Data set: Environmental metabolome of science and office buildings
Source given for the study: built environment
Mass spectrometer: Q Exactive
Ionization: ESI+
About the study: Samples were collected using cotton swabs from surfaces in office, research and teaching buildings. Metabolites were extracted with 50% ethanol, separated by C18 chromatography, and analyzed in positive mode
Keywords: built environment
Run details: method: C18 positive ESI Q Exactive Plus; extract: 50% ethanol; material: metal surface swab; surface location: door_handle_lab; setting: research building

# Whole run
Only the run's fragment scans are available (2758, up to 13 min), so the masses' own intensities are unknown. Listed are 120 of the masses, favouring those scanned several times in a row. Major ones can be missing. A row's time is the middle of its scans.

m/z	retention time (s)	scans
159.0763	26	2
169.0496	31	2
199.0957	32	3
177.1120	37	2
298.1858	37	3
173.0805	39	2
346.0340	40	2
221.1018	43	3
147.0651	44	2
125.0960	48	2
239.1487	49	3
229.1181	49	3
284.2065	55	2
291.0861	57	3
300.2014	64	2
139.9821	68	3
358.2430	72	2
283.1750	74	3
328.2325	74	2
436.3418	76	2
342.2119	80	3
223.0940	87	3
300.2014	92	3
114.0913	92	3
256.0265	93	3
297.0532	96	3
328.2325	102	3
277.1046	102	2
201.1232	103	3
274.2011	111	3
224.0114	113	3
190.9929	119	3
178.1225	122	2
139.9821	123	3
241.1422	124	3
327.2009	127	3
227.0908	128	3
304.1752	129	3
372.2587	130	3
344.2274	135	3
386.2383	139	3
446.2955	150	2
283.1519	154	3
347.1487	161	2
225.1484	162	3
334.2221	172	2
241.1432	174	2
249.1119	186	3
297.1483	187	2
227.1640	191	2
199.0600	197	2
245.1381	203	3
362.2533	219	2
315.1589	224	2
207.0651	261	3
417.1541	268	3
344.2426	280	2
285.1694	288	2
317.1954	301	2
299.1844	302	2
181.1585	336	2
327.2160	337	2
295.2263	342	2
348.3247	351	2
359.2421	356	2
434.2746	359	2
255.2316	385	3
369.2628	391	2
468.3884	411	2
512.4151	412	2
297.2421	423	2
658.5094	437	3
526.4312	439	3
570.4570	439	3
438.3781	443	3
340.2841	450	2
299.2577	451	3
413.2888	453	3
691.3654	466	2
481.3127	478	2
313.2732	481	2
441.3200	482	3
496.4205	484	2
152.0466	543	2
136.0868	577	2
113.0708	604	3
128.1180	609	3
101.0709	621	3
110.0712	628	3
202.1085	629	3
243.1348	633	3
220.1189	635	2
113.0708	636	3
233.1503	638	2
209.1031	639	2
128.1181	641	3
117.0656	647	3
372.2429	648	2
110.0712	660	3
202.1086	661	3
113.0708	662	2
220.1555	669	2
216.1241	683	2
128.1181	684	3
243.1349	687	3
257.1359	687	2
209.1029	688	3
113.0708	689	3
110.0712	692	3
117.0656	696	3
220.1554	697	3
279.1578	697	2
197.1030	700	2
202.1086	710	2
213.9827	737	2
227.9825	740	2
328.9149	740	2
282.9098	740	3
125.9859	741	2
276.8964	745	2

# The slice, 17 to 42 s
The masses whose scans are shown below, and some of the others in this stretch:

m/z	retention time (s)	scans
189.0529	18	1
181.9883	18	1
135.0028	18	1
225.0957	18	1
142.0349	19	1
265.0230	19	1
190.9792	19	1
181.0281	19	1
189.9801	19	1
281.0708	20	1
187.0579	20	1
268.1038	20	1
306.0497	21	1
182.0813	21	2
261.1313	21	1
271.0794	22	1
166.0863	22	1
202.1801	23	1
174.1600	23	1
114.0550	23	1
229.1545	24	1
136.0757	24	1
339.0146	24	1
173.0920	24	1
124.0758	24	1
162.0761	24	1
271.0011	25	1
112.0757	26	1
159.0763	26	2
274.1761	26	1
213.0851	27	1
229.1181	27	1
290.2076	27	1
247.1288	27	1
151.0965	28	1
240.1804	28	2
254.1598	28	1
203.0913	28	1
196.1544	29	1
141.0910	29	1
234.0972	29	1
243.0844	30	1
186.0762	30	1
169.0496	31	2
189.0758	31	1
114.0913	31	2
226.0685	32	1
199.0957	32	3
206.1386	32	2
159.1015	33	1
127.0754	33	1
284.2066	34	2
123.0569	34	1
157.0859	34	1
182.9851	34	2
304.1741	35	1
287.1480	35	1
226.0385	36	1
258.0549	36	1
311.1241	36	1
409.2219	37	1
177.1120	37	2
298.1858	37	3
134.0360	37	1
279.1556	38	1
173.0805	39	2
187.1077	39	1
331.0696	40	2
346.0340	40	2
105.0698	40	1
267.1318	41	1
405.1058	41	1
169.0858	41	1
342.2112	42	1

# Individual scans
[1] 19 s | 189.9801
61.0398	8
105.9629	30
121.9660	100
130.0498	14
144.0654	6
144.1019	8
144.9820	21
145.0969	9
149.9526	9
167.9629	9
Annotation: Likely inorganic or metal-containing ion. A better scan would help confirm this. Confidence 0.78.

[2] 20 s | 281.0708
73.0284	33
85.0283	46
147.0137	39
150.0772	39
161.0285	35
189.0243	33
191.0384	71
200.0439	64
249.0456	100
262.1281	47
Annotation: Precursor loses CH4O to 249.0456. By mass alone: 85.0283 C4H5O2+, 73.0284 C3H5O2+.

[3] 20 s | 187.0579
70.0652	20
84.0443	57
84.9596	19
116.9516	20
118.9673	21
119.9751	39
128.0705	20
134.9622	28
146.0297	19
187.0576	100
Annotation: By mass alone: 84.0443 C4H6NO+. Commonly read as 84.0443 (glutamate or glutamine fragment), though other structures fit.

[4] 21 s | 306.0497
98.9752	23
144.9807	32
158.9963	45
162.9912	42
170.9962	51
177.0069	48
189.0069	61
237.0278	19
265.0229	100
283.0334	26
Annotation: Likely metal adduct ion. Confidence 0.81.

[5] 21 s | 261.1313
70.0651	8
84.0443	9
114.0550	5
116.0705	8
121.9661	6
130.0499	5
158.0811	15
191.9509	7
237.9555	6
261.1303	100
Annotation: By mass alone: 116.0705 C5H10NO2+, 114.0550 C5H8NO2+, 84.0443 C4H6NO+, 70.0651 C4H8N+. Commonly read as 84.0443 (glutamate or glutamine fragment), 70.0651 (proline immonium), though other structures fit.

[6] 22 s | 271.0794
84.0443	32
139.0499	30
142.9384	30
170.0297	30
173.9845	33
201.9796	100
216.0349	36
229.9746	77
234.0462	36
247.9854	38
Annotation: By mass alone: 139.0499 C6H7N2O2+, 84.0443 C4H6NO+. Commonly read as 84.0443 (glutamate or glutamine fragment), though other structures fit.

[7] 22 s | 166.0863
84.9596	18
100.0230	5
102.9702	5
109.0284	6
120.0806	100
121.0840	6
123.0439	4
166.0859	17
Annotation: [M+H]+ of C9H11NO2, probably Phenylalanine, NC(Cc1ccccc1)C(=O)O. Confidence 0.81.
Peak assignments:
109.0284 C6H5O2+ loss of C3H7N
120.0806 C8H10N+ phenylalanine immonium
123.0439 C7H7O2+ loss of C2H5N
166.0859 precursor
Structure candidates for C9H11NO2 [M+H]+, most likely first:
Phenylalanine, NC(Cc1ccccc1)C(=O)O, p=0.81
other, p=0.19

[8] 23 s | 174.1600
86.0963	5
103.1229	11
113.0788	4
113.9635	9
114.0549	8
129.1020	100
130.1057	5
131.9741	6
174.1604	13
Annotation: Best ion formula, uncertain: C8H20N3O+. The call may need more than this one scan. Confidence 0.84.
Peak assignments:
86.0963 C5H12N+ loss of C3H8N2O
103.1229 C5H15N2+ loss of C3H5NO
129.1020 C6H13N2O+ loss of C2H7N
174.1604 precursor
Structure candidates for C8H19N3O [M+H]+, most likely first:
1-[3-(dimethylamino)propyl]-3-ethylurea, CCNC(=O)NCCCN(C)C, p=0.14
other, p=0.86

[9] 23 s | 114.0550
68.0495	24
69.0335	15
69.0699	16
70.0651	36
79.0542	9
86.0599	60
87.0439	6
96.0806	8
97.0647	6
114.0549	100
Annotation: C5H8NO2+; most likely C5H7NO2 as [M+H]+. No structure assigned. Confidence 0.75.
Peak assignments:
68.0495 C4H6N+ loss of CH2O2
69.0335 C4H5O+ loss of CH3NO
70.0651 C4H8N+ loss of CO2
86.0599 C4H8NO+ loss of CO
87.0439 C4H7O2+ loss of HCN
114.0549 precursor
Structure candidates for C5H7NO2 [M+H]+, most likely first:
Glutarimide, O=C1CCCC(=O)N1, p=0.04
3-methyl-1H-pyrrole-2,5-diol, Cc1cc(O)[nH]c1O, p=0.04
4-cyanobutanoic acid, N#CCCCC(=O)O, p=0.04
other, p=0.88

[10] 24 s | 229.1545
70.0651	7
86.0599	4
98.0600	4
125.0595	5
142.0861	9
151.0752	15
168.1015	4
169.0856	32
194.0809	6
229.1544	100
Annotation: Best ion formula, uncertain: C11H21N2O3+. Confidence 0.77.
Peak assignments:
70.0651 C4H8N+ loss of C7H13NO3
86.0599 C4H8NO+ loss of C7H13NO2
98.0600 C5H8NO+ loss of C6H13NO2
125.0595 C7H9O2+ loss of C4H12N2O
142.0861 C7H12NO2+ loss of C4H9NO
151.0752 C9H11O2+
168.1015 C9H14NO2+ loss of C2H7NO
169.0856 C9H13O3+ loss of C2H8N2
229.1544 precursor

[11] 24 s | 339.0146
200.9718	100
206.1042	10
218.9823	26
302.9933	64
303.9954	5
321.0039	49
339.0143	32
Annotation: Precursor loses H2O to 321.0039, 2 H2O to 302.9933.

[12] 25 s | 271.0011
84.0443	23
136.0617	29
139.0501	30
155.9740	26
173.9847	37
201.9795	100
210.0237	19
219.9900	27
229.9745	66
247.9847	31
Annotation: Unknown.

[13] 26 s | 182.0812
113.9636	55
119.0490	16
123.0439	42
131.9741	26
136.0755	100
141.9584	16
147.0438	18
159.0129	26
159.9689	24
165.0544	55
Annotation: [M+H]+ of C9H11NO3, probably Tyrosine, NC(Cc1ccc(O)cc1)C(=O)O. Confidence 0.76.
Peak assignments:
119.0490 C8H7O+ loss of CH5NO2
123.0439 C7H7O2+ loss of C2H5NO
136.0755 C8H10NO+ tyrosine immonium
147.0438 C9H7O2+ loss of H2O + NH3
165.0544 C9H9O3+ loss of NH3
Structure candidates for C9H11NO3 [M+H]+, most likely first:
Tyrosine, NC(Cc1ccc(O)cc1)C(=O)O, p=0.76
other, p=0.24

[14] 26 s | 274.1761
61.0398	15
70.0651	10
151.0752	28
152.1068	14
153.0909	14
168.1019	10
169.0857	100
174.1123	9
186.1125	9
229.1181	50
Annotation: Candidate ion formulas, none certain: C12H24N3O4+ 0.54. Top candidate: [M+H]+ of C12H23N3O4. Under C12H24N3O4+: peaks explained: 229.1181 C10H17N2O4+, 186.1125 C9H16NO3+, 174.1123 C8H16NO3+, 169.0857 C9H13O3+, 168.1019 C9H14NO2+, 153.0909 C9H13O2+, 152.1068 C9H14NO+, 151.0752 C9H11O2+, 70.0651 C4H8N+. Precursor loses C2H7N to 229.1181.

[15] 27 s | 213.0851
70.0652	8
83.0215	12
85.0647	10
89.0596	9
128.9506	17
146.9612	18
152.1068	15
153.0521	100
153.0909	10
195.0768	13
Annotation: By mass alone: 89.0596 C4H9O2+, 85.0647 C5H9O+, 70.0652 C4H8N+.

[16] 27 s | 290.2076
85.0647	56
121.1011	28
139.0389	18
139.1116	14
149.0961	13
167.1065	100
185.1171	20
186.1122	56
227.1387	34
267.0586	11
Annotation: Best ion formula, uncertain: C13H28N3O4+. The call may need more than this one scan. Confidence 0.57.
Peak assignments:
85.0647 C5H9O+
121.1011 C9H13+
139.0389 C7H7O3+
139.1116 C9H15O+ loss of C4H13N3O3
149.0961 C10H13O+
167.1065 C10H15O2+
185.1171 C10H17O3+ loss of C3H11N3O
186.1122 C9H16NO3+ loss of C4H12N2O
227.1387 C11H19N2O3+

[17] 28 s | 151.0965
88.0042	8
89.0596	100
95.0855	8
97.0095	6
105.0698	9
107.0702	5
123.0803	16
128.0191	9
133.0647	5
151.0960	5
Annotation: [M+H]+ of C6H14O4, probably Triethylene glycol, OCCOCCOCCO. Confidence 0.78. Likely class: Organooxygen compounds.
Peak assignments:
89.0596 C4H9O2+ (piece *CCOCCO)
107.0702 C4H11O3+ loss of C2H4O
151.0960 precursor
Structure candidates for C6H14O4 [M+H]+, most likely first:
Triethylene glycol, OCCOCCOCCO, p=0.78
other, p=0.22

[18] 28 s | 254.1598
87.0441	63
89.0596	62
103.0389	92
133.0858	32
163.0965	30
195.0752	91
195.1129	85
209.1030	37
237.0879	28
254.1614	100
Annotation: Precursor loses C2H7N to 209.1030, C3H9NO2 to 163.0965. By mass alone: 163.0965 C7H15O4+, 133.0858 C6H13O3+, 89.0596 C4H9O2+. Commonly read as 133.0858 (polyethylene glycol unit), 89.0596 (polyethylene glycol unit), though other structures fit.

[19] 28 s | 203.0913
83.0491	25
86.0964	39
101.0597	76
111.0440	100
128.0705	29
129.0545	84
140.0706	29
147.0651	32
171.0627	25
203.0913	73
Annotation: By mass alone: 147.0651 C6H11O4+, 140.0706 C7H10NO2+, 129.0545 C6H9O3+, 128.0705 C6H10NO2+, 111.0440 C6H7O2+, 101.0597 C5H9O2+, 83.0491 C5H7O+.

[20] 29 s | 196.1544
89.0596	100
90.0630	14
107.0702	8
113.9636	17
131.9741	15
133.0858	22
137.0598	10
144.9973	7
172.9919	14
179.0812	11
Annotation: [M+NH4]+ of C8H18O4; best candidate, uncertain: 2-[2-(2-Ethoxyethoxy)ethoxy]ethanol, CCOCCOCCOCCO. Confidence 0.51.
Peak assignments:
89.0596 C4H9O2+
107.0702 C4H11O3+ loss of C4H11NO
133.0858 C6H13O3+
Structure candidates for C8H18O4 [M+NH4]+, most likely first:
2-[2-(2-Ethoxyethoxy)ethoxy]ethanol, CCOCCOCCOCCO, p=0.51
other, p=0.49

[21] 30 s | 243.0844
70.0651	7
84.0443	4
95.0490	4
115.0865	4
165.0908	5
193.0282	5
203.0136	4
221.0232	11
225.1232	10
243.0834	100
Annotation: By mass alone: 95.0490 C6H7O+, 84.0443 C4H6NO+, 70.0651 C4H8N+. Commonly read as 84.0443 (glutamate or glutamine fragment), 70.0651 (proline immonium), though other structures fit.

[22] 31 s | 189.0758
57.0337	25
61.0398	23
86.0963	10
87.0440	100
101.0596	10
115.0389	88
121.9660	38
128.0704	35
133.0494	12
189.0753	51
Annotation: Precursor loses C5H8O4 to 57.0337. By mass alone: 133.0494 C5H9O4+, 128.0704 C6H10NO2+, 115.0389 C5H7O3+, 101.0596 C5H9O2+, 87.0440 C4H7O2+, 57.0337 C3H5O+.

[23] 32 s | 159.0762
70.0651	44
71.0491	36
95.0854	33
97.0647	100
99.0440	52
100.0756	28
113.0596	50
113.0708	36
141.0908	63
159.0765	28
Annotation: C6H11N2O3+; most likely C6H10N2O3 as [M+H]+. No structure assigned.

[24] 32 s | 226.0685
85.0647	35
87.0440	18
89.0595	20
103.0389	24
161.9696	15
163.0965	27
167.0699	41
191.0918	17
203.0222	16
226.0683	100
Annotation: The ion is C8H13NNaO5+. This ion alone may not settle the call.

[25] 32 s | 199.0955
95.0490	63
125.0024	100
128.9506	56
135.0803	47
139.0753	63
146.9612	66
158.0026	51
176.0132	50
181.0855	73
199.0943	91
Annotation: Precursor loses H2O to 181.0855, C2H4O2 to 139.0753, CH2O2 + H2O to 135.0803. By mass alone: 139.0753 C8H11O2+, 135.0803 C9H11O+, 95.0490 C6H7O+.

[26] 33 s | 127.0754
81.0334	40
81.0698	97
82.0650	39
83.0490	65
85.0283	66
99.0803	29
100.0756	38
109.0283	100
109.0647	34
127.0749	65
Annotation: C7H11O2+; most likely C7H10O2 as [M+H]+. No structure assigned. Confidence 0.80.
Peak assignments:
81.0334 C5H5O+ loss of C2H6O
81.0698 C6H9+ loss of CH2O2
83.0490 C5H7O+ loss of C2H4O
85.0283 C4H5O2+ loss of C3H6
99.0803 C6H11O+ loss of CO
109.0647 C7H9O+ loss of H2O
127.0749 precursor

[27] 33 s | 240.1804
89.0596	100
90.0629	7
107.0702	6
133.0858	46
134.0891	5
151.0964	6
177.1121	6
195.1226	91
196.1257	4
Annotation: [M+NH4]+ of C10H22O5, probably 3,6,9,12-Tetraoxatetradecan-1-ol, CCOCCOCCOCCOCCO. Confidence 0.73. Likely class: Organooxygen compounds.
Peak assignments:
89.0596 C4H9O2+
107.0702 C4H11O3+ (piece *OCCOCCO)
151.0964 C6H15O4+ (piece *OCCOCCOCCO)
177.1121 C8H17O4+
195.1226 C8H19O5+ loss of C2H7N
Structure candidates for C10H22O5 [M+NH4]+, most likely first:
3,6,9,12-Tetraoxatetradecan-1-ol, CCOCCOCCOCCOCCO, p=0.73
other, p=0.27

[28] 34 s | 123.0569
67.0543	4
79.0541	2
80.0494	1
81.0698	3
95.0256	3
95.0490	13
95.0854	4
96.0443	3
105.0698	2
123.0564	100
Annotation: Precursor loses C2H4 to 95.0256. By mass alone: 96.0443 C5H6NO+, 95.0490 C6H7O+, 80.0494 C5H6N+, 79.0541 C6H7+, 67.0543 C5H7+.

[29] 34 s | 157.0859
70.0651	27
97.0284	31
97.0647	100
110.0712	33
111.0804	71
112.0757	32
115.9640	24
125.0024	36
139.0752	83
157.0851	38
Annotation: Precursor loses H2O to 139.0752, CH2O2 to 111.0804, C2H4O2 to 97.0647. By mass alone: 139.0752 C8H11O2+, 112.0757 C6H10NO+, 111.0804 C7H11O+, 110.0712 C5H8N3+, 97.0647 C6H9O+, 97.0284 C5H5O2+. Commonly read as 110.0712 (histidine immonium), though other structures fit.

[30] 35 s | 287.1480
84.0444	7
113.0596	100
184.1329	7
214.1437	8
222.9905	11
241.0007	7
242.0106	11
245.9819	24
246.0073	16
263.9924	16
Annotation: C14H23O6+; most likely C14H22O6 as [M+H]+. No structure assigned. Confidence 0.76.
Peak assignments:
113.0596 C6H9O2+ loss of C8H14O4
Structure candidates for C14H22O6 [M+H]+, most likely first:
C=C(C)C(=O)OCCOCCOCCOC(=O)C(=C)C, p=0.44
other, p=0.56

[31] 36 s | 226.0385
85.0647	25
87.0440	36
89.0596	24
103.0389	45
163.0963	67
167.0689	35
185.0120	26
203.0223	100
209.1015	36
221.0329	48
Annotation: By mass alone: 103.0389 C4H7O3+, 89.0596 C4H9O2+, 87.0440 C4H7O2+, 85.0647 C5H9O+. Commonly read as 89.0596 (polyethylene glycol unit), though other structures fit.

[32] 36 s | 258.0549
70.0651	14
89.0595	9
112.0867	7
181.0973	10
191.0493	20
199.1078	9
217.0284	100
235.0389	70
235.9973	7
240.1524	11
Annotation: By mass alone: 112.0867 C5H10N3+, 89.0595 C4H9O2+, 70.0651 C4H8N+.

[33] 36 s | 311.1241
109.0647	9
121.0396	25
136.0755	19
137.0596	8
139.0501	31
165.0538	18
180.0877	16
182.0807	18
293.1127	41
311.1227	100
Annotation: [M+H]+ of C14H18N2O6; a weak lead is Glutamyltyrosine, NC(CCC(=O)NC(Cc1ccc(O)cc1)C(=O)O)C(=O)O or something close to it. A better scan would help confirm this. Confidence 0.60.
Peak assignments:
109.0647 C7H9O+
121.0396 C6H5N2O+ loss of C8H14O5
136.0755 C8H10NO+ loss of C6H9NO5
137.0596 C8H9O2+ loss of C6H10N2O4
139.0501 C6H7N2O2+ loss of C8H12O4
165.0538 C9H9O3+ loss of C5H10N2O3
182.0807 C9H12NO3+ loss of C5H7NO3
293.1127 C14H17N2O5+ loss of H2O
311.1227 precursor
Structure candidates for C14H18N2O6 [M+H]+, most likely first:
Glutamyltyrosine, NC(CCC(=O)NC(Cc1ccc(O)cc1)C(=O)O)C(=O)O, p=0.38
other, p=0.62

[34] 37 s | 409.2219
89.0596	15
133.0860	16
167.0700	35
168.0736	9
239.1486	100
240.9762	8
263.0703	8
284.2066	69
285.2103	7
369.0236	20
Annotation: By mass alone: 133.0860 C6H13O3+, 89.0596 C4H9O2+. Commonly read as 133.0860 (polyethylene glycol unit), though other structures fit.

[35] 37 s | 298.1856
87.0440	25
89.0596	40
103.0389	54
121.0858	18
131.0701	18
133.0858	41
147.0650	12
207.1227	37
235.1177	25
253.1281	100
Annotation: Best ion formula, uncertain: C12H28NO7+. Confidence 0.59.
Peak assignments:
87.0440 C4H7O2+
89.0596 C4H9O2+
103.0389 C4H7O3+
121.0858 C5H13O3+ loss of C7H15NO4
131.0701 C6H11O3+
133.0858 C6H13O3+ loss of C6H15NO4
147.0650 C6H11O4+
207.1227 C9H19O5+ loss of C3H9NO2
235.1177 C10H19O6+
253.1281 C10H21O7+ loss of C2H7N

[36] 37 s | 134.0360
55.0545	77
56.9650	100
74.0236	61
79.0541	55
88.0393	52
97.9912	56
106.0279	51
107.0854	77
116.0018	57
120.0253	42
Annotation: By mass alone: 55.0545 C4H7+.

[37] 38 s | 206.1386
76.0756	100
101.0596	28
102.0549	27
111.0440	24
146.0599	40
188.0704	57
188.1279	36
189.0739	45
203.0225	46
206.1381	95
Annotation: [M+H]+ of C9H19NO4; a weak lead is Dexpanthenol, CC(C)(CO)C(O)C(=O)NCCCO or something close to it. Confidence 0.63.
Peak assignments:
76.0756 C3H10NO+ loss of C6H10O3
101.0596 C5H9O2+ loss of C4H11NO2
102.0549 C4H8NO2+ loss of C5H12O2
111.0440 C6H7O2+
188.1279 C9H18NO3+ loss of H2O
206.1381 precursor
Structure candidates for C9H19NO4 [M+H]+, most likely first:
Dexpanthenol, CC(C)(CO)C(O)C(=O)NCCCO, p=0.25
other, p=0.75

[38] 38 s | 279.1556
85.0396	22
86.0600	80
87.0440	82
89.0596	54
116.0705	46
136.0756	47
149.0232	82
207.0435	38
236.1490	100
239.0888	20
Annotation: Precursor loses HNCO to 236.1490. By mass alone: 116.0705 C5H10NO2+, 89.0596 C4H9O2+, 87.0440 C4H7O2+, 86.0600 C4H8NO+, 85.0396 C3H5N2O+. Commonly read as 89.0596 (polyethylene glycol unit), though other structures fit.

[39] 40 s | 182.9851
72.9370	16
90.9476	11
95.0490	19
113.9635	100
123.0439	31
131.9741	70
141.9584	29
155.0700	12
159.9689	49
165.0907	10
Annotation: Probably not a sample metabolite as such: iron adduct ion, FeC5H7N2O2+. Confidence 0.88.

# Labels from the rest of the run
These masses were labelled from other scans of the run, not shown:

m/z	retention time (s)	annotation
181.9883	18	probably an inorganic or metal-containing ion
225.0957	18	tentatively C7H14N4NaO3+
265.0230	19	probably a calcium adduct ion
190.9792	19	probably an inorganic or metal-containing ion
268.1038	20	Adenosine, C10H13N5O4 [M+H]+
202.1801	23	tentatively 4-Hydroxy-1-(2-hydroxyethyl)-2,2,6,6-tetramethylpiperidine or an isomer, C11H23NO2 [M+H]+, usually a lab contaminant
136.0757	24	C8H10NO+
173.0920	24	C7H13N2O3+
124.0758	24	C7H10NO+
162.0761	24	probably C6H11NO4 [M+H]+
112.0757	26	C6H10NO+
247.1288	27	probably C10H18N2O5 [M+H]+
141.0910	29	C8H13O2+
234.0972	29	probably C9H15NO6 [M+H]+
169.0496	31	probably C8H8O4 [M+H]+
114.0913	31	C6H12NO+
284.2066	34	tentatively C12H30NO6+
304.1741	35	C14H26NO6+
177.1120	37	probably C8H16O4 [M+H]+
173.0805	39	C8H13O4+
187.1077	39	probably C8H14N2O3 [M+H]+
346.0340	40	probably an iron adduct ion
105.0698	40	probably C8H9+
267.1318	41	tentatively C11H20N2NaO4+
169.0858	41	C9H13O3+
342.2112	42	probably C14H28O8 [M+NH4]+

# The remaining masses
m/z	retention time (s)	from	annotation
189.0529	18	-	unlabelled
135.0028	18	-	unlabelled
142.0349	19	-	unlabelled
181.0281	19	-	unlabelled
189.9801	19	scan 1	probably an inorganic or metal-containing ion
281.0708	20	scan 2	unlabelled
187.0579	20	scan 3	unlabelled
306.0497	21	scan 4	probably a metal adduct ion
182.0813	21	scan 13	likely Tyrosine, C9H11NO3 [M+H]+
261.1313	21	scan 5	unlabelled
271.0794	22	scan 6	unlabelled
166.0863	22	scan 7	likely Phenylalanine, C9H11NO2 [M+H]+
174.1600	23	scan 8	tentatively C8H20N3O+
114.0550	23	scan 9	probably C5H7NO2 [M+H]+
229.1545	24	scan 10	tentatively C11H21N2O3+
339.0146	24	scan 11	unlabelled
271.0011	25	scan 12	unlabelled
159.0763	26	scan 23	probably C6H10N2O3 [M+H]+
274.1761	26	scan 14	unlabelled
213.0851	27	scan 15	unlabelled
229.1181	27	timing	probably [M+H-H2O]+ of the molecule that gives 247.1288 (C10H18N2O5)
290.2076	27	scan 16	tentatively C13H28N3O4+
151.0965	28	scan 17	likely Triethylene glycol, C6H14O4 [M+H]+, usually a lab contaminant
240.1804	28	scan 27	likely 3,6,9,12-Tetraoxatetradecan-1-ol, C10H22O5 [M+NH4]+, usually a lab contaminant
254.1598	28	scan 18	unlabelled
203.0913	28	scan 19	unlabelled
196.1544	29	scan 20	tentatively 2-[2-(2-Ethoxyethoxy)ethoxy]ethanol, C8H18O4 [M+NH4]+, usually a lab contaminant
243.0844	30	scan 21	unlabelled
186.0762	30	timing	probably [M+NH4]+ of the molecule that gives 169.0496 (C8H8O4)
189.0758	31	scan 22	unlabelled
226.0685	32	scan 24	probably C8H13NNaO5+
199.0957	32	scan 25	unlabelled
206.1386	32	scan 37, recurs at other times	tentatively Dexpanthenol or an isomer, C9H19NO4 [M+H]+ (perhaps background, or a peak's tail)
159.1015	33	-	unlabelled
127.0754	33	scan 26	probably C7H10O2 [M+H]+
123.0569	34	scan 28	unlabelled
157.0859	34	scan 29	unlabelled
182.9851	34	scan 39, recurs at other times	probably an iron adduct ion (perhaps background, or a peak's tail)
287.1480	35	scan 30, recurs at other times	probably C14H22O6 [M+H]+ (perhaps background, or a peak's tail)
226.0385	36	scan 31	unlabelled
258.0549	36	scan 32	unlabelled
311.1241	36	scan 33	tentatively Glutamyltyrosine or an isomer, C14H18N2O6 [M+H]+
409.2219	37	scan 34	unlabelled
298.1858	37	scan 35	tentatively C12H28NO7+
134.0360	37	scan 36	unlabelled
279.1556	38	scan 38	unlabelled
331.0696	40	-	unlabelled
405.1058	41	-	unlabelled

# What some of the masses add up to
- At 27 s, 2 masses probably come from one molecule, C10H18N2O5: 247.1288 [M+H]+ and 229.1181 [M+H-H2O]+.
- At 31 s, 2 masses probably come from one molecule, C8H8O4: 169.0496 [M+H]+ and 186.0762 [M+NH4]+.